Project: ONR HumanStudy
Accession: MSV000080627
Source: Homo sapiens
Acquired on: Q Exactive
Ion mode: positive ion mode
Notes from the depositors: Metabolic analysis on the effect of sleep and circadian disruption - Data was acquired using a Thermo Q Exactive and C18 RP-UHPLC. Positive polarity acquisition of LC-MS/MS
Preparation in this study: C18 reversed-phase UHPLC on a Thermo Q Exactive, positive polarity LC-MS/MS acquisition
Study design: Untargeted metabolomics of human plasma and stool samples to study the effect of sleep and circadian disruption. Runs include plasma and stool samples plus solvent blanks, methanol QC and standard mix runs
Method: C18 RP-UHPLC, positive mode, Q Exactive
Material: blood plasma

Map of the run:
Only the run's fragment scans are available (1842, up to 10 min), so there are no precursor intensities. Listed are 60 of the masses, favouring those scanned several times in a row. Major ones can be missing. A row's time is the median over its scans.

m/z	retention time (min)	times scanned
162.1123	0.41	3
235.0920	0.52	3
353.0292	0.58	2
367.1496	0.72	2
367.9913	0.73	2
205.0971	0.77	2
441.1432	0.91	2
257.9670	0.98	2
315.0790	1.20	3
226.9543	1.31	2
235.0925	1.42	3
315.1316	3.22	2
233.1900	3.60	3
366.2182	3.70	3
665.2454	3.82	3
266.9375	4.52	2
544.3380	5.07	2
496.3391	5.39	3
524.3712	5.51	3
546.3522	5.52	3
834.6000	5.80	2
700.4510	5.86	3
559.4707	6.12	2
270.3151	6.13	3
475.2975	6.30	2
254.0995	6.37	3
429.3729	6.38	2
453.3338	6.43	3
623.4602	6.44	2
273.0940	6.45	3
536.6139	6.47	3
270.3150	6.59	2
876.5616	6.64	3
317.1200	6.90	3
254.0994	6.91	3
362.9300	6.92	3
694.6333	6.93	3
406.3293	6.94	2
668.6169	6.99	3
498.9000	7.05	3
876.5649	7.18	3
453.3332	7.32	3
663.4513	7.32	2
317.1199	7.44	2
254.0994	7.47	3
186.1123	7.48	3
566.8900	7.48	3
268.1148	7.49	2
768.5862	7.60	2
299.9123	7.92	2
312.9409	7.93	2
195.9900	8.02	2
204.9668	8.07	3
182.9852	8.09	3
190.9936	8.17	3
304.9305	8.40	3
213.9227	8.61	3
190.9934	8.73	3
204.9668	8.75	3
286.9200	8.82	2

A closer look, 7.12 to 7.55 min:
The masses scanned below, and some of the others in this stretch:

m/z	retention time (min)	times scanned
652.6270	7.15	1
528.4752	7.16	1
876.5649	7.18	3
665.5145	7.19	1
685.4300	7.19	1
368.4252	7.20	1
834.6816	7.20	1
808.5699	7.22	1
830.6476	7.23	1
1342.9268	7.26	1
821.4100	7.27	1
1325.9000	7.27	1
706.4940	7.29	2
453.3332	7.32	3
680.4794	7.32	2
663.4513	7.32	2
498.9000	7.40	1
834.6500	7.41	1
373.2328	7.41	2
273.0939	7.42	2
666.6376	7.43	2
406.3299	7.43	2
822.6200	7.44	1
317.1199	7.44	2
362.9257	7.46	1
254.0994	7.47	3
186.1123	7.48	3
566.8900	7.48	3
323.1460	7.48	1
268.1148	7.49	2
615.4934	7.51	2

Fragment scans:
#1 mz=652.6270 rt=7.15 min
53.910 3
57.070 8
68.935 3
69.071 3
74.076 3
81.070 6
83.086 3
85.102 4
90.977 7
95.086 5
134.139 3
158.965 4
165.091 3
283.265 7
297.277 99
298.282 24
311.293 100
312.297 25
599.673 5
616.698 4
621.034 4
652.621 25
Ion formula probably C41H82NO4+.
Assigned peaks: 57.070 = C4H9+; 81.070 = C6H9+; 95.086 = C7H11+; 283.265 = C18H35O2+; 297.277 = C19H37O2+; 311.293 = C20H39O2+; 652.621 = precursor

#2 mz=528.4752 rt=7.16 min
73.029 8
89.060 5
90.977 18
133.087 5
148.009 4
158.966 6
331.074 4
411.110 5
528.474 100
By mass alone: 89.060 C4H9O2+, 73.029 C3H5O2+. Possible markers: 89.060 (polyethylene glycol unit). No formula scored well. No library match.

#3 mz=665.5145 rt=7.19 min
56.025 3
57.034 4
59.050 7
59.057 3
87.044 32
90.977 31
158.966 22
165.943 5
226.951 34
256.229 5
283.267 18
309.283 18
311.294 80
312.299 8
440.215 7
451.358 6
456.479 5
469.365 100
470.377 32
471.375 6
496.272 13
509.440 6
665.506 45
By mass alone: 87.044 C4H7O2+, 59.050 C3H7O+. No formula scored well. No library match.

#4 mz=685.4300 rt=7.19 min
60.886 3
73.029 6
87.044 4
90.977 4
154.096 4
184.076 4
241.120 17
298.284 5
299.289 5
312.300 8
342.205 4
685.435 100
Ion formula probably C42H63NaO4P+. This ion alone may not settle the call.

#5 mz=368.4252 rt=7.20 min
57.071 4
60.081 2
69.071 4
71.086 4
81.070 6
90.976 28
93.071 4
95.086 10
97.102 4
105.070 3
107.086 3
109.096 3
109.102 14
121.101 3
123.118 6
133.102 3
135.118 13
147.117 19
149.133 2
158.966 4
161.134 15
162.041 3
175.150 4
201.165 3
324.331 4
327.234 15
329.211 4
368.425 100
Ion formula probably C25H54N+. This spectrum alone may not be enough to confirm it.

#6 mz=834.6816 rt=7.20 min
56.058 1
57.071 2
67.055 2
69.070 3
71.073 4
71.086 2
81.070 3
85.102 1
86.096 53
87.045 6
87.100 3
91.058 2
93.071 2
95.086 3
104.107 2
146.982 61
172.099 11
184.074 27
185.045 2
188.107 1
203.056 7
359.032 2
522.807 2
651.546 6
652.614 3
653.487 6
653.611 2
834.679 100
By mass alone: 95.086 C7H11+, 87.045 C4H7O2+, 86.096 C5H12N+, 81.070 C6H9+, 69.070 C5H9+. No formula scored well. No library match.

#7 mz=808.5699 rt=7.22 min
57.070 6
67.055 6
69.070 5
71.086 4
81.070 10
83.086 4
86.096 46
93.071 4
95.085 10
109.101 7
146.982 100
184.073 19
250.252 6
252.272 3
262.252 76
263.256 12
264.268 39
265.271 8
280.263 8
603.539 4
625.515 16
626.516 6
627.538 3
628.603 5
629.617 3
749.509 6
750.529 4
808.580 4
Ion formula probably C42H83NO11P+. This spectrum alone may not be enough to confirm it. Confidence 0.55.
Chance of each structure for C42H82NO11P [M+H]+: CCCCCCCCCCCCCCCC(=O)OCC(COP(=O)([O-])OCC[N+](C)(C)C)OC(=O)CCCCCCCC1OOC(CCCCCCCC)O1: 0.18; not listed: 0.82
Assigned peaks: 57.070 = C4H9+; 67.055 = C5H7+; 69.070 = C5H9+; 71.086 = C5H11+; 81.070 = C6H9+; 86.096 = C5H12N+; 95.085 = C7H11+; 109.101 = C8H13+; 184.073 = C5H15NO4P+; 250.252 = C17H32N+; 262.252 = C18H32N+; 264.268 = C18H34N+; 280.263 = C18H34NO+

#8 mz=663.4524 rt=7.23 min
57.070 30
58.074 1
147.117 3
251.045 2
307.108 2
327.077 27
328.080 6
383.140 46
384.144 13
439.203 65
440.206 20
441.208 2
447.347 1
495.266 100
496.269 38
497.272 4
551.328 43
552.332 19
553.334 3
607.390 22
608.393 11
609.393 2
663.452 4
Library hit: Tris(2,4-di-tert-butylphenyl)phosphate; C42H63O4P; [M+H]+; CC(C)(C)c1ccc(OP(=O)(Oc2ccc(C(C)(C)C)cc2C(C)(C)C)Oc2ccc(C(C)(C)C)cc2C(C)(C)C)c(C(C)(C)C)c1.
Assigned peaks: 327.077 = C18H16O4P+; 383.140 = C22H24O4P+; 439.203 = C26H32O4P+; 495.266 = C30H40O4P+ loss of C12H24; 551.328 = C34H48O4P+ loss of C8H16; 607.390 = C38H56O4P+ loss of C4H8; 663.452 = precursor

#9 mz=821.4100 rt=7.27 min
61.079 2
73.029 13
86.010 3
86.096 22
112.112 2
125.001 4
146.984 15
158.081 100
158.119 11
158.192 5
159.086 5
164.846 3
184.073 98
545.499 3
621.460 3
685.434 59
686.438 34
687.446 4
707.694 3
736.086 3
By mass alone: 86.096 C5H12N+, 73.029 C3H5O2+. No formula scored well. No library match.

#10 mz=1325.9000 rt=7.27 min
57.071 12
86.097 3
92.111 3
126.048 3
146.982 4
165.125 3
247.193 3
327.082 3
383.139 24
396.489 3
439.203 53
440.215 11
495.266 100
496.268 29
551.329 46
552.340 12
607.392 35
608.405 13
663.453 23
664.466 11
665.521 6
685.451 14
Comes out with scan 8, and the two masses fit one molecule, C42H63O4P, as [M+H]+ there and [2M+H]+ here. Likely Tris(2,4-di-tert-butylphenyl)phosphate, CC(C)(C)c1ccc(OP(=O)(Oc2ccc(C(C)(C)C)cc2C(C)(C)C)Oc2ccc(C(C)(C)C)cc2C(C)(C)C)c(C(C)(C)C)c1 (C42H63O4P, [2M+H]+). Confidence 0.77. Class: Organic phosphoric acids and derivatives. This ion alone may not settle the call.
Assigned peaks: 57.071 = C4H9+ from *C(C)(C)C; 440.215 = C33H28O+•

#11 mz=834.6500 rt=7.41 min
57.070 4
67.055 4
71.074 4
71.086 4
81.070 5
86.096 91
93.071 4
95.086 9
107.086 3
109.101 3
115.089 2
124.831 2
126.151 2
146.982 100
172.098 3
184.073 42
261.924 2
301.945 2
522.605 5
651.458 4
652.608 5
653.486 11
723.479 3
By mass alone: 95.086 C7H11+, 86.096 C5H12N+. No formula scored well. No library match.

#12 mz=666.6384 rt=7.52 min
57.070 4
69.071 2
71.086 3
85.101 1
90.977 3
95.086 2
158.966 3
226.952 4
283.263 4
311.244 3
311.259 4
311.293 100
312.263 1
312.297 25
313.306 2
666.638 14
Ion formula probably C42H84NO4+. Confidence 0.64.
Assigned peaks: 283.263 = C18H35O2+; 311.259 = C19H35O3+; 311.293 = C20H39O2+; 666.638 = precursor

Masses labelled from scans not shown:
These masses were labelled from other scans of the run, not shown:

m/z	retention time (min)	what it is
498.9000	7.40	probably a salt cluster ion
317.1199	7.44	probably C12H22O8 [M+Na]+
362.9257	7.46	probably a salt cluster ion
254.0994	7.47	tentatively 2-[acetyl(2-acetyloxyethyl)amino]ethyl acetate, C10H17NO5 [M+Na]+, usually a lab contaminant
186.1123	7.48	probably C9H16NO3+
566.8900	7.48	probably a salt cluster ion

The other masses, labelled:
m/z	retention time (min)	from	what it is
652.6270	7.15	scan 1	tentatively C41H82NO4+
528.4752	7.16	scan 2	not assigned
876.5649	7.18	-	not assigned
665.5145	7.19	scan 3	not assigned
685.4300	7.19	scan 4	tentatively C42H63NaO4P+
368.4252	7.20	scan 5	tentatively C25H54N+
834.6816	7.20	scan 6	not assigned
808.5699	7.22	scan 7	tentatively C42H83NO11P+
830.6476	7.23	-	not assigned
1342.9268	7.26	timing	probably [2M+NH4]+ of the molecule that gives 663.4513 (putatively Tris(2,4-di-tert-butylphenyl)phosphate), usually a lab contaminant
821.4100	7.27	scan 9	not assigned
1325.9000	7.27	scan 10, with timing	probably [2M+H]+ of the molecule that gives 663.4513 (putatively Tris(2,4-di-tert-butylphenyl)phosphate), usually a lab contaminant
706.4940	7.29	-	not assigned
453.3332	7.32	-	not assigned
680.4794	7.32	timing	probably [M+NH4]+ of the molecule that gives 663.4513 (putatively Tris(2,4-di-tert-butylphenyl)phosphate), usually a lab contaminant
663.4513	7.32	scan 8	putatively Tris(2,4-di-tert-butylphenyl)phosphate, C42H63O4P [M+H]+, usually a lab contaminant
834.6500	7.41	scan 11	not assigned
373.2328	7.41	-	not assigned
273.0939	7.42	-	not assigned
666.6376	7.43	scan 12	tentatively C42H84NO4+
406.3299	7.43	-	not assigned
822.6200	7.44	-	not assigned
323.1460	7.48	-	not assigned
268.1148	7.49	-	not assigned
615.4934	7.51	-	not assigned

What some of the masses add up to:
- At 7.32 min, 4 masses probably come from one molecule, putatively Tris(2,4-di-tert-butylphenyl)phosphate (C42H63O4P), usually a lab contaminant: 663.4513 [M+H]+, 680.4794 [M+NH4]+, 1325.9000 [2M+H]+ and 1342.9268 [2M+NH4]+.